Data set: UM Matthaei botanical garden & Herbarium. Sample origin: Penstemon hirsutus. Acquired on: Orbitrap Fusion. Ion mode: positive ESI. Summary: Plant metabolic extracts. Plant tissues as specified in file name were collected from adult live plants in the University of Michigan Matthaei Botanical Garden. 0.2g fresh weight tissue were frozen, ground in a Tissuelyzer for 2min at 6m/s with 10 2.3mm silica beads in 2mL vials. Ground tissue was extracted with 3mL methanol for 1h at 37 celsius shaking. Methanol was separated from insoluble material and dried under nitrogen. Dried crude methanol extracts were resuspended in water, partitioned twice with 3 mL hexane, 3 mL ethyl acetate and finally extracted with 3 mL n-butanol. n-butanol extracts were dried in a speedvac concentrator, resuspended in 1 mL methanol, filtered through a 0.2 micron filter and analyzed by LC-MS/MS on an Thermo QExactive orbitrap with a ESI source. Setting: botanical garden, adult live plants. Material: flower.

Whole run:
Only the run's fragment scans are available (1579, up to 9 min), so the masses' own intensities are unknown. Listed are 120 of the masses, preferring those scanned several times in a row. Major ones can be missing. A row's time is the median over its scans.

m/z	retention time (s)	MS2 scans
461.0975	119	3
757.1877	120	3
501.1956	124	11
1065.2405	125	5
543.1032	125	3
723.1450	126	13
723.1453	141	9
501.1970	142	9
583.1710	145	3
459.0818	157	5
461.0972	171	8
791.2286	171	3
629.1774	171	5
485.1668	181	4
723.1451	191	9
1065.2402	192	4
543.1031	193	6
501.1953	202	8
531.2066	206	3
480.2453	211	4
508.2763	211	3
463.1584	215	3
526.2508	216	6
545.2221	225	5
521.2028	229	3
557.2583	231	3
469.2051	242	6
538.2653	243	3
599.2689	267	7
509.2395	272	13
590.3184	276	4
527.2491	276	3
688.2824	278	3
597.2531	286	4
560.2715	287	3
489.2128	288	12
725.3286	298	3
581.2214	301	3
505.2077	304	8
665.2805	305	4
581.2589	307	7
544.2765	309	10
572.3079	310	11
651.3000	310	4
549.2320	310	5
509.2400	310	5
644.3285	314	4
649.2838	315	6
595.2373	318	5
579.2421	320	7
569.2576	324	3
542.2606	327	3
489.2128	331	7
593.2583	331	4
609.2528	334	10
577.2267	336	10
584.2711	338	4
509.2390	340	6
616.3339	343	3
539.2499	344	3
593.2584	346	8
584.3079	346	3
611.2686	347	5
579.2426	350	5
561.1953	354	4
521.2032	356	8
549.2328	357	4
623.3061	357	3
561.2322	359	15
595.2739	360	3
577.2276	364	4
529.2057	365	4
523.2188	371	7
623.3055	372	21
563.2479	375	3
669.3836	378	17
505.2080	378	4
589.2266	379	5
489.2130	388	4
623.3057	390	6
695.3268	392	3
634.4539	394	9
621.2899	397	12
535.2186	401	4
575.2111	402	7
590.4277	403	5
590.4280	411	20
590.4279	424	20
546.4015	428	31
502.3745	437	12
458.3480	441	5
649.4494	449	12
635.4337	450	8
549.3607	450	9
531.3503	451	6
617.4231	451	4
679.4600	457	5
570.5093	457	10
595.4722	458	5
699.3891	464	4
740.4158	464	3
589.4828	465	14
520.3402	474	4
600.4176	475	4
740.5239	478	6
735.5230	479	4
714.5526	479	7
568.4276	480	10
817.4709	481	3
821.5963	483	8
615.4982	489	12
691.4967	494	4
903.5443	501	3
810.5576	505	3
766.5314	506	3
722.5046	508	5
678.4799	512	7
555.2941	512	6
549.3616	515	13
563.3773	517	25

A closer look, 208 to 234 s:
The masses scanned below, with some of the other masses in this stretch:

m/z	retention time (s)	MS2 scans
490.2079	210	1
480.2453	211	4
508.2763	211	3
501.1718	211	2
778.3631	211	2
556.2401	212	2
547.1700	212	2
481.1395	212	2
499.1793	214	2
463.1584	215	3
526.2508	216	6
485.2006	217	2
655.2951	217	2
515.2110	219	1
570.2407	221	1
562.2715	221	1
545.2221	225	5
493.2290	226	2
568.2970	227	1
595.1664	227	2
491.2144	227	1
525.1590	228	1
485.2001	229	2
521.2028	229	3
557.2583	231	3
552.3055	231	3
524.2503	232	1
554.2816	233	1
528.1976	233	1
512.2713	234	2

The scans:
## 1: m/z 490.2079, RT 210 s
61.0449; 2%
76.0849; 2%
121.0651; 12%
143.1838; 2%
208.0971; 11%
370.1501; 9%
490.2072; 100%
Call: Likely formula C25H31NO9 ([M+H]+, ion C25H32NO9+). A better scan would help confirm this.
Annotated peaks:
121.0651 C8H9O+
208.0971 C11H14NO3+
370.1501 C17H24NO8+
490.2072 precursor

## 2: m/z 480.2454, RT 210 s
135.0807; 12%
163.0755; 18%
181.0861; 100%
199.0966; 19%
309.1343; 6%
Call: Tentatively Patrinoside, CC(C)CC(=O)OC1OC=C(COC2OC(CO)C(O)C(O)C2O)C2CC(O)C(CO)C12 or a related isomer (C21H34O11, [M+NH4]+).
Structure candidates for C21H34O11 [M+NH4]+, most likely first:
Patrinoside, CC(C)CC(=O)OC1OC=C(COC2OC(CO)C(O)C(O)C2O)C2CC(O)C(CO)C12, p=29%
Valerosidate, CC(C)CC(=O)OC1OC=C(COC2OC(CO)C(O)C(O)C2O)C2CC(O)C(C)(O)C12, p=9%
not listed, p=62%
Annotated peaks:
135.0807 C9H11O+
163.0755 C10H11O2+
181.0861 C10H13O3+
199.0966 C10H15O4+

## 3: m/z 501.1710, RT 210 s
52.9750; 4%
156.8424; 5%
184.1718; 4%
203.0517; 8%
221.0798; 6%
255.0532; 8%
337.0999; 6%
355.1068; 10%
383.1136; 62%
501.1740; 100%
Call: Ion formula probably C21H34KO11+. Another ion of the same compound would help confirm this.

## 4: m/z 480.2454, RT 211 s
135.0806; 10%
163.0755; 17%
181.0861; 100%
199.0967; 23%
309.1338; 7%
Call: Tentatively Patrinoside, CC(C)CC(=O)OC1OC=C(COC2OC(CO)C(O)C(O)C2O)C2CC(O)C(CO)C12 or a related isomer (C21H34O11, [M+NH4]+).
Structure candidates for C21H34O11 [M+NH4]+, most likely first:
Patrinoside, CC(C)CC(=O)OC1OC=C(COC2OC(CO)C(O)C(O)C2O)C2CC(O)C(CO)C12, p=29%
Valerosidate, CC(C)CC(=O)OC1OC=C(COC2OC(CO)C(O)C(O)C2O)C2CC(O)C(C)(O)C12, p=9%
not listed, p=62%
Annotated peaks:
135.0806 C9H11O+
163.0755 C10H11O2+
181.0861 C10H13O3+
199.0967 C10H15O4+

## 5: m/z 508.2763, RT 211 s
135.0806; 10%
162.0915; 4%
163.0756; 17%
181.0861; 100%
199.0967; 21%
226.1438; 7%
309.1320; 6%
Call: No formula scored well. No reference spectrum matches.

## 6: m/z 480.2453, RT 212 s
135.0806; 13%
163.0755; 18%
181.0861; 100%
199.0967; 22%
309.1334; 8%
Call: Tentatively Patrinoside, CC(C)CC(=O)OC1OC=C(COC2OC(CO)C(O)C(O)C2O)C2CC(O)C(CO)C12 or a related isomer (C21H34O11, [M+NH4]+).
Structure candidates for C21H34O11 [M+NH4]+, most likely first:
Patrinoside, CC(C)CC(=O)OC1OC=C(COC2OC(CO)C(O)C(O)C2O)C2CC(O)C(CO)C12, p=29%
Valerosidate, CC(C)CC(=O)OC1OC=C(COC2OC(CO)C(O)C(O)C2O)C2CC(O)C(C)(O)C12, p=9%
not listed, p=62%
Annotated peaks:
135.0806 C9H11O+
163.0755 C10H11O2+
181.0861 C10H13O3+
199.0967 C10H15O4+

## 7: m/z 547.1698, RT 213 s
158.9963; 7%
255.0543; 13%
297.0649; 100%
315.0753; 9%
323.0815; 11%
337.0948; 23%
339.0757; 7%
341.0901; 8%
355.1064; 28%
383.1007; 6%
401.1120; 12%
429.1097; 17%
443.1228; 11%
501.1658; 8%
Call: Losses from the precursor: C6H10O4 to 401.1120. Candidate ion formulas, none certain: C29H27N2O9+, score 0.25. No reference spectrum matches.

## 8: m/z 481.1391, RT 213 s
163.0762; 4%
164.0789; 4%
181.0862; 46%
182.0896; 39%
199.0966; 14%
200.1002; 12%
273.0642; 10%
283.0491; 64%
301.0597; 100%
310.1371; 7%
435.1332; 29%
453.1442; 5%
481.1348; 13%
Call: Losses from the precursor: CH2O2 to 435.1332. Candidate ion formulas, none certain: C20H25N4O8S+, score 0.12. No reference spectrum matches.

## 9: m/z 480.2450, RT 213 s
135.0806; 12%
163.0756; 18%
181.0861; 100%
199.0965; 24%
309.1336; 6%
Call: Tentatively Patrinoside, CC(C)CC(=O)OC1OC=C(COC2OC(CO)C(O)C(O)C2O)C2CC(O)C(CO)C12 or a related isomer (C21H34O11, [M+NH4]+).
Structure candidates for C21H34O11 [M+NH4]+, most likely first:
Patrinoside, CC(C)CC(=O)OC1OC=C(COC2OC(CO)C(O)C(O)C2O)C2CC(O)C(CO)C12, p=29%
Valerosidate, CC(C)CC(=O)OC1OC=C(COC2OC(CO)C(O)C(O)C2O)C2CC(O)C(C)(O)C12, p=9%
not listed, p=62%
Annotated peaks:
135.0806 C9H11O+
163.0756 C10H11O2+
181.0861 C10H13O3+
199.0965 C10H15O4+

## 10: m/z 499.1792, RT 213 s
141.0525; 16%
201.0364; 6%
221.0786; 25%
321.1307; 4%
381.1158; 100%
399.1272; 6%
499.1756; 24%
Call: Likely formula C21H32O12 ([M+Na]+, ion C21H32NaO12+).
Annotated peaks:
141.0525 C5H10NaO3+
201.0364 C6H10NaO6+
221.0786 C10H14NaO4+
321.1307 C15H22NaO6+
381.1158 C16H22NaO9+
399.1272 C16H24NaO10+
499.1756 precursor

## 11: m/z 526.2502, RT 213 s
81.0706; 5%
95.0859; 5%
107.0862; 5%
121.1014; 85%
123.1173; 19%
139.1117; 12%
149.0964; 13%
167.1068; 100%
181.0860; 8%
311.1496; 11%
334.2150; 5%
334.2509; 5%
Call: Tentatively CC(=CCOC1OC(CO)C(O)C(O)C1O)CCC=C(C)C(=O)OC1OC(CO)C(O)C(O)C1O or a related isomer (C22H36O13, [M+NH4]+).
Structure candidates for C22H36O13 [M+NH4]+, most likely first:
CC(=CCOC1OC(CO)C(O)C(O)C1O)CCC=C(C)C(=O)OC1OC(CO)C(O)C(O)C1O, p=20%
6-O-Oleuropeoylsucrose, CC(C)(O)C1CC=C(C(=O)OCC2OC(OC3(CO)OC(CO)C(O)C3O)C(O)C(O)C2O)CC1, p=3%
not listed, p=77%
Annotated peaks:
81.0706 C6H9+
95.0859 C7H11+
107.0862 C8H11+
121.1014 C9H13+
123.1173 C9H15+
139.1117 C9H15O+
149.0964 C10H13O+
167.1068 C10H15O2+
181.0860 C10H13O3+

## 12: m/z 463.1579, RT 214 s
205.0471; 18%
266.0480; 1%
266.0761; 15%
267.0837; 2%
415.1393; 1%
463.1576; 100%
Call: Tentatively COc1cc(C(O)C(CO)Oc2c(OC)cc(C(O)C(O)CO)cc2OC)ccc1O (C21H28O10, [M+Na]+).
Structure candidates for C21H28O10 [M+Na]+, most likely first:
COc1cc(C(O)C(CO)Oc2c(OC)cc(C(O)C(O)CO)cc2OC)ccc1O, p=60%
not listed, p=40%
Annotated peaks:
205.0471 C9H10NaO4+
266.0761 C11H15NaO6+•
267.0837 C11H16NaO6+
415.1393 C20H24NaO8+ loss of CH4O2
463.1576 precursor

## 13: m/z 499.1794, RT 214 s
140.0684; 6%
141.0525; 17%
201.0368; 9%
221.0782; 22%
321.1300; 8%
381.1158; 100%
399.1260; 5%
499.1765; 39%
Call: Likely formula C21H32O12 ([M+Na]+, ion C21H32NaO12+).
Annotated peaks:
141.0525 C5H10NaO3+
201.0368 C6H10NaO6+
221.0782 C10H14NaO4+
321.1300 C15H22NaO6+
381.1158 C16H22NaO9+
399.1260 C16H24NaO10+
499.1765 precursor

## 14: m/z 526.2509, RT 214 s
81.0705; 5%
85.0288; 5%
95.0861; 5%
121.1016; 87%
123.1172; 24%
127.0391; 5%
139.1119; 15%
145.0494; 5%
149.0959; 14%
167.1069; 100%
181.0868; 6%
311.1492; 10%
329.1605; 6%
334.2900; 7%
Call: Tentatively CC(=CCOC1OC(CO)C(O)C(O)C1O)CCC=C(C)C(=O)OC1OC(CO)C(O)C(O)C1O or a related isomer (C22H36O13, [M+NH4]+).
Structure candidates for C22H36O13 [M+NH4]+, most likely first:
CC(=CCOC1OC(CO)C(O)C(O)C1O)CCC=C(C)C(=O)OC1OC(CO)C(O)C(O)C1O, p=20%
6-O-Oleuropeoylsucrose, CC(C)(O)C1CC=C(C(=O)OCC2OC(OC3(CO)OC(CO)C(O)C3O)C(O)C(O)C2O)CC1, p=3%
not listed, p=77%
Annotated peaks:
81.0705 C6H9+
85.0288 C4H5O2+
95.0861 C7H11+
121.1016 C9H13+
123.1172 C9H15+
127.0391 C6H7O3+
139.1119 C9H15O+
145.0494 C6H9O4+
149.0959 C10H13O+
167.1069 C10H15O2+
181.0868 C10H13O3+
329.1605 C16H25O7+

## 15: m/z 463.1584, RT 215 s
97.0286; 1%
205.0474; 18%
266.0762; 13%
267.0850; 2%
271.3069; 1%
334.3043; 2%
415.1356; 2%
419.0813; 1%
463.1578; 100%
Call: Tentatively COc1cc(C(O)C(CO)Oc2c(OC)cc(C(O)C(O)CO)cc2OC)ccc1O (C21H28O10, [M+Na]+).
Structure candidates for C21H28O10 [M+Na]+, most likely first:
COc1cc(C(O)C(CO)Oc2c(OC)cc(C(O)C(O)CO)cc2OC)ccc1O, p=60%
not listed, p=40%
Annotated peaks:
97.0286 C5H5O2+
205.0474 C9H10NaO4+
266.0762 C11H15NaO6+•
267.0850 C11H16NaO6+
415.1356 C20H24NaO8+ loss of CH4O2
463.1578 precursor

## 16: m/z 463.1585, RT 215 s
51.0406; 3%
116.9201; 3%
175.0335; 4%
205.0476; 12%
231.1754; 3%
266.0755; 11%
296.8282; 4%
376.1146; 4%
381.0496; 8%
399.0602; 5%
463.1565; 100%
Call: Tentatively COc1cc(C(O)C(CO)Oc2c(OC)cc(C(O)C(O)CO)cc2OC)ccc1O (C21H28O10, [M+Na]+). A better scan would help confirm this.
Structure candidates for C21H28O10 [M+Na]+, most likely first:
COc1cc(C(O)C(CO)Oc2c(OC)cc(C(O)C(O)CO)cc2OC)ccc1O, p=55%
not listed, p=45%
Annotated peaks:
205.0476 C9H10NaO4+
231.1754 C16H23O+
266.0755 C11H15NaO6+•
463.1565 precursor

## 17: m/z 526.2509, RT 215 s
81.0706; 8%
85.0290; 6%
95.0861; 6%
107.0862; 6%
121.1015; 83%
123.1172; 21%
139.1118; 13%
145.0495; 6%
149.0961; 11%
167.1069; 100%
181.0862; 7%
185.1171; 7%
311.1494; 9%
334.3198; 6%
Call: Tentatively CC(=CCOC1OC(CO)C(O)C(O)C1O)CCC=C(C)C(=O)OC1OC(CO)C(O)C(O)C1O or a related isomer (C22H36O13, [M+NH4]+).
Structure candidates for C22H36O13 [M+NH4]+, most likely first:
CC(=CCOC1OC(CO)C(O)C(O)C1O)CCC=C(C)C(=O)OC1OC(CO)C(O)C(O)C1O, p=20%
6-O-Oleuropeoylsucrose, CC(C)(O)C1CC=C(C(=O)OCC2OC(OC3(CO)OC(CO)C(O)C3O)C(O)C(O)C2O)CC1, p=3%
not listed, p=77%
Annotated peaks:
81.0706 C6H9+
85.0290 C4H5O2+
95.0861 C7H11+
107.0862 C8H11+
121.1015 C9H13+
123.1172 C9H15+
139.1118 C9H15O+
145.0495 C6H9O4+
149.0961 C10H13O+
167.1069 C10H15O2+
181.0862 C10H13O3+
185.1171 C10H17O3+

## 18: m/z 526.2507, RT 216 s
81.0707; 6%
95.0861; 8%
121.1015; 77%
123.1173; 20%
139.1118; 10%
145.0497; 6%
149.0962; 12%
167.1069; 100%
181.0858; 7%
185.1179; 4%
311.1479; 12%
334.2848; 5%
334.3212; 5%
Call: Tentatively CC(=CCOC1OC(CO)C(O)C(O)C1O)CCC=C(C)C(=O)OC1OC(CO)C(O)C(O)C1O or a related isomer (C22H36O13, [M+NH4]+).
Structure candidates for C22H36O13 [M+NH4]+, most likely first:
CC(=CCOC1OC(CO)C(O)C(O)C1O)CCC=C(C)C(=O)OC1OC(CO)C(O)C(O)C1O, p=20%
6-O-Oleuropeoylsucrose, CC(C)(O)C1CC=C(C(=O)OCC2OC(OC3(CO)OC(CO)C(O)C3O)C(O)C(O)C2O)CC1, p=3%
not listed, p=77%
Annotated peaks:
81.0707 C6H9+
95.0861 C7H11+
121.1015 C9H13+
123.1173 C9H15+
139.1118 C9H15O+
145.0497 C6H9O4+
149.0962 C10H13O+
167.1069 C10H15O2+
181.0858 C10H13O3+
185.1179 C10H17O3+

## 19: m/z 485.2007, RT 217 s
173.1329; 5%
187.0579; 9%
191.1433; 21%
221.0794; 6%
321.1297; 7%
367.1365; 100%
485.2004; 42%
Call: Likely formula C21H34O11 ([M+Na]+, ion C21H34NaO11+).
Annotated peaks:
173.1329 C13H17+
187.0579 C6H12NaO5+
191.1433 C13H19O+
221.0794 C10H14NaO4+
367.1365 C16H24NaO8+
485.2004 precursor

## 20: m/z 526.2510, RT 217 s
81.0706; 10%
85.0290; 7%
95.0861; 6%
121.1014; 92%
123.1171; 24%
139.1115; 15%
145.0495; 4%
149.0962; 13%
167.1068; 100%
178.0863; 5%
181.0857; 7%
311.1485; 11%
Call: Tentatively CC(=CCOC1OC(CO)C(O)C(O)C1O)CCC=C(C)C(=O)OC1OC(CO)C(O)C(O)C1O or a related isomer (C22H36O13, [M+NH4]+).
Structure candidates for C22H36O13 [M+NH4]+, most likely first:
CC(=CCOC1OC(CO)C(O)C(O)C1O)CCC=C(C)C(=O)OC1OC(CO)C(O)C(O)C1O, p=20%
6-O-Oleuropeoylsucrose, CC(C)(O)C1CC=C(C(=O)OCC2OC(OC3(CO)OC(CO)C(O)C3O)C(O)C(O)C2O)CC1, p=3%
not listed, p=77%
Annotated peaks:
81.0706 C6H9+
85.0290 C4H5O2+
95.0861 C7H11+
121.1014 C9H13+
123.1171 C9H15+
139.1115 C9H15O+
145.0495 C6H9O4+
149.0962 C10H13O+
167.1068 C10H15O2+
178.0863 C10H12NO2+
181.0857 C10H13O3+

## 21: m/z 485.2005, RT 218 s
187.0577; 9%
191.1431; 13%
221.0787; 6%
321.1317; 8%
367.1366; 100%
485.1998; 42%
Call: Likely formula C21H34O11 ([M+Na]+, ion C21H34NaO11+).
Annotated peaks:
187.0577 C6H12NaO5+
191.1431 C13H19O+
221.0787 C10H14NaO4+
321.1317 C15H22NaO6+
367.1366 C16H24NaO8+
485.1998 precursor

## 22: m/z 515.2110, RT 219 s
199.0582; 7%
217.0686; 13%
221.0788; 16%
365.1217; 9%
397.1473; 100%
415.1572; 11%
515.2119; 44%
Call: Likely formula C22H36O12 ([M+Na]+, ion C22H36NaO12+).
Annotated peaks:
199.0582 C7H12NaO5+
217.0686 C7H14NaO6+
221.0788 C10H14NaO4+
365.1217 C16H22NaO8+
397.1473 C17H26NaO9+
415.1572 C17H28NaO10+
515.2119 precursor

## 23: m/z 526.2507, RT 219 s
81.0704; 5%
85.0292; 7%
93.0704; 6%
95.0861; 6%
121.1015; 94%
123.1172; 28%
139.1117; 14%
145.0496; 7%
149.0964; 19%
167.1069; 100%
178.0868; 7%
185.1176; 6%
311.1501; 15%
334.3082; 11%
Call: Tentatively CC(=CCOC1OC(CO)C(O)C(O)C1O)CCC=C(C)C(=O)OC1OC(CO)C(O)C(O)C1O or a related isomer (C22H36O13, [M+NH4]+).
Structure candidates for C22H36O13 [M+NH4]+, most likely first:
CC(=CCOC1OC(CO)C(O)C(O)C1O)CCC=C(C)C(=O)OC1OC(CO)C(O)C(O)C1O, p=20%
6-O-Oleuropeoylsucrose, CC(C)(O)C1CC=C(C(=O)OCC2OC(OC3(CO)OC(CO)C(O)C3O)C(O)C(O)C2O)CC1, p=3%
not listed, p=77%
Annotated peaks:
81.0704 C6H9+
85.0292 C4H5O2+
93.0704 C7H9+
95.0861 C7H11+
121.1015 C9H13+
123.1172 C9H15+
139.1117 C9H15O+
145.0496 C6H9O4+
149.0964 C10H13O+
167.1069 C10H15O2+
178.0868 C10H12NO2+
185.1176 C10H17O3+

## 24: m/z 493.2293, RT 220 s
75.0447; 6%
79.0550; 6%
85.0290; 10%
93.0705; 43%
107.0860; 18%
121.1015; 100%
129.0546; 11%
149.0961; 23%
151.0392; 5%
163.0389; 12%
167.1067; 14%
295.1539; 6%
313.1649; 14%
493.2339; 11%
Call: Likely formula C22H36O12 ([M+H]+, ion C22H37O12+).
Annotated peaks:
75.0447 C3H7O2+
79.0550 C6H7+
85.0290 C4H5O2+
93.0705 C7H9+
107.0860 C8H11+
121.1015 C9H13+
129.0546 C6H9O3+
149.0961 C10H13O+
151.0392 C8H7O3+
163.0389 C9H7O3+
167.1067 C10H15O2+
295.1539 C16H23O5+
313.1649 C16H25O6+
493.2339 precursor

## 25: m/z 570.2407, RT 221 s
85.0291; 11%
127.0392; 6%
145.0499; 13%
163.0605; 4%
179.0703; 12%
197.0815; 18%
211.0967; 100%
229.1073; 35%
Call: Likely formula C23H36O15 ([M+NH4]+, ion C23H40NO15+).
Annotated peaks:
85.0291 C4H5O2+
127.0392 C6H7O3+
145.0499 C6H9O4+
163.0605 C6H11O5+
179.0703 C10H11O3+
197.0815 C10H13O4+
211.0967 C11H15O4+
229.1073 C11H17O5+

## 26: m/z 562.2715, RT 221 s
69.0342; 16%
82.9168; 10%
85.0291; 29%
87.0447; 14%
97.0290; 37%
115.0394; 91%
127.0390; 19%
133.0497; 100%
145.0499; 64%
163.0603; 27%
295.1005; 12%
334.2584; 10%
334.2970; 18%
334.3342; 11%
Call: Likely formula C22H40O15 ([M+NH4]+, ion C22H44NO15+).
Annotated peaks:
69.0342 C4H5O+
85.0291 C4H5O2+
87.0447 C4H7O2+
97.0290 C5H5O2+
115.0394 C5H7O3+
127.0390 C6H7O3+
133.0497 C5H9O4+
145.0499 C6H9O4+
163.0603 C6H11O5+
295.1005 C21H13NO+•
334.2584 C17H36NO5+
334.2970 C18H40NO4+

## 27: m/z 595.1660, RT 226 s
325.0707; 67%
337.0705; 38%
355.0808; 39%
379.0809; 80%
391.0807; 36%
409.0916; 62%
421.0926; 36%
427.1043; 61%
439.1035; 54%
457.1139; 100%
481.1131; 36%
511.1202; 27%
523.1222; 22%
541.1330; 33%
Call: Vicenin 2, C27H30O15, [M+H]+, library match (level 2). SMILES O=c1cc(-c2ccc(O)cc2)oc2c(C3OC(CO)C(O)C(O)C3O)c(O)c(C3OC(CO)C(O)C(O)C3O)c(O)c12.
Annotated peaks:
325.0707 C18H13O6+
337.0705 C19H13O6+
355.0808 C19H15O7+
427.1043 C22H19O9+
457.1139 C23H21O10+
481.1131 C25H21O10+
523.1222 C27H23O11+
541.1330 C27H25O12+ loss of 3 H2O

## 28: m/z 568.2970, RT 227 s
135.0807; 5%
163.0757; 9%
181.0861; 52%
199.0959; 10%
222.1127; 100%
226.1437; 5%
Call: Ion formula probably C25H46NO13+. A better scan would help confirm this.
Annotated peaks:
135.0807 C9H11O+
163.0757 C10H11O2+
181.0861 C10H13O3+
199.0959 C10H15O4+
222.1127 C12H16NO3+
226.1437 C12H20NO3+

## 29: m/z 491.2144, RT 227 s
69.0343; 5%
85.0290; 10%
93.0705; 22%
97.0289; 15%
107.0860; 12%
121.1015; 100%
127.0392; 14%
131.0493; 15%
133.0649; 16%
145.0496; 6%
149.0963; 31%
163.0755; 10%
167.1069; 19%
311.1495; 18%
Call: Likely formula C22H34O12 ([M+H]+, ion C22H35O12+).
Annotated peaks:
69.0343 C4H5O+
85.0290 C4H5O2+
93.0705 C7H9+
97.0289 C5H5O2+
107.0860 C8H11+
121.1015 C9H13+
127.0392 C6H7O3+
131.0493 C9H7O+
133.0649 C9H9O+
145.0496 C6H9O4+
149.0963 C10H13O+
163.0755 C10H11O2+
167.1069 C10H15O2+
311.1495 C16H23O6+

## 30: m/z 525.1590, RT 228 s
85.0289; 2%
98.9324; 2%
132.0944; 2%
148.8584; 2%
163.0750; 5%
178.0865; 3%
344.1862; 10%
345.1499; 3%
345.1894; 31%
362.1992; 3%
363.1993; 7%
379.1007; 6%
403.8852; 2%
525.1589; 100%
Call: The ion is C22H30NaO13+. A better scan would help confirm this.

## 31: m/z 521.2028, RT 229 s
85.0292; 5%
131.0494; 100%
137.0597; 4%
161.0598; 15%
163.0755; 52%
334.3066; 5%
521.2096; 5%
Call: The ion is C26H33O11+.
Annotated peaks:
85.0292 C4H5O2+
131.0494 C9H7O+
137.0597 C8H9O2+
161.0598 C10H9O2+
163.0755 C10H11O2+

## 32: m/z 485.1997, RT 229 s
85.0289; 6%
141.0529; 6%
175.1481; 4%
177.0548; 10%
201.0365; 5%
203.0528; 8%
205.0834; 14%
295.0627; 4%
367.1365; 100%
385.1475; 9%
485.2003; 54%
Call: Likely formula C21H34O11 ([M+Na]+, ion C21H34NaO11+).
Annotated peaks:
85.0289 C4H5O2+
141.0529 C5H10NaO3+
175.1481 C13H19+
177.0548 C10H9O3+
201.0365 C6H10NaO6+
203.0528 C6H12NaO6+
205.0834 C10H14NaO3+
295.0627 C8H16NaO10+
367.1365 C16H24NaO8+
385.1475 C16H26NaO9+
485.2003 precursor

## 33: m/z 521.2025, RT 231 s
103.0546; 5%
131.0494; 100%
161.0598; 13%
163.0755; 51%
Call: The ion is C26H33O11+.
Annotated peaks:
103.0546 C8H7+
131.0494 C9H7O+
161.0598 C10H9O2+
163.0755 C10H11O2+

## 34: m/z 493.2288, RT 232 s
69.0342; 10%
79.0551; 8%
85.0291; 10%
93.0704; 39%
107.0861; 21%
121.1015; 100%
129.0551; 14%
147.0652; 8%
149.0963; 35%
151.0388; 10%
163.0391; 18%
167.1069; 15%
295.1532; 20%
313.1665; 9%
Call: Likely formula C22H36O12 ([M+H]+, ion C22H37O12+).
Annotated peaks:
69.0342 C4H5O+
79.0551 C6H7+
85.0291 C4H5O2+
93.0704 C7H9+
107.0861 C8H11+
121.1015 C9H13+
129.0551 C6H9O3+
147.0652 C6H11O4+
149.0963 C10H13O+
151.0388 C8H7O3+
163.0391 C9H7O3+
167.1069 C10H15O2+
295.1532 C16H23O5+
313.1665 C16H25O6+

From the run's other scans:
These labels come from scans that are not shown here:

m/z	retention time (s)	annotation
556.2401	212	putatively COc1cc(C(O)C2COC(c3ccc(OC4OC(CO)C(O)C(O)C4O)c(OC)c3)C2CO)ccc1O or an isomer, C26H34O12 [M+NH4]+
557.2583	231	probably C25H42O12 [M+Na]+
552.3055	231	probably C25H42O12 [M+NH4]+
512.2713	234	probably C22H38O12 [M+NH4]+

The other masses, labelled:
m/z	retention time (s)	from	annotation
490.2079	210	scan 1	probably C25H31NO9 [M+H]+
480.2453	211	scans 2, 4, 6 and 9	tentatively Patrinoside or an isomer, C21H34O11 [M+NH4]+
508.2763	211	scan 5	unlabelled
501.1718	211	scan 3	tentatively C21H34KO11+
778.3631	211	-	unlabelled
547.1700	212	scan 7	unlabelled
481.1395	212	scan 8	unlabelled
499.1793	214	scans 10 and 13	probably C21H32O12 [M+Na]+
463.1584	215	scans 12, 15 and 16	tentatively COc1cc(C(O)C(CO)Oc2c(OC)cc(C(O)C(O)CO)cc2OC)ccc1O, C21H28O10 [M+Na]+
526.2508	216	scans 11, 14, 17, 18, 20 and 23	tentatively CC(=CCOC1OC(CO)C(O)C(O)C1O)CCC=C(C)C(=O)OC1OC(CO)C(O)C(O)C1O or an isomer, C22H36O13 [M+NH4]+
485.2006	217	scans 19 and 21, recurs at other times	probably C21H34O11 [M+Na]+ (perhaps background, or a peak's tail)
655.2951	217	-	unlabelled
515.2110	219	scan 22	probably C22H36O12 [M+Na]+
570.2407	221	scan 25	probably C23H36O15 [M+NH4]+
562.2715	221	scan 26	probably C22H40O15 [M+NH4]+
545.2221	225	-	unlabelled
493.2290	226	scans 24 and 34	probably C22H36O12 [M+H]+
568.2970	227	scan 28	tentatively C25H46NO13+
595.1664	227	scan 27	putatively Vicenin 2, C27H30O15 [M+H]+
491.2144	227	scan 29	probably C22H34O12 [M+H]+
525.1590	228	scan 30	probably C22H30NaO13+
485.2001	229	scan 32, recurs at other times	probably C21H34O11 [M+Na]+ (perhaps background, or a peak's tail)
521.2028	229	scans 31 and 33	C26H33O11+
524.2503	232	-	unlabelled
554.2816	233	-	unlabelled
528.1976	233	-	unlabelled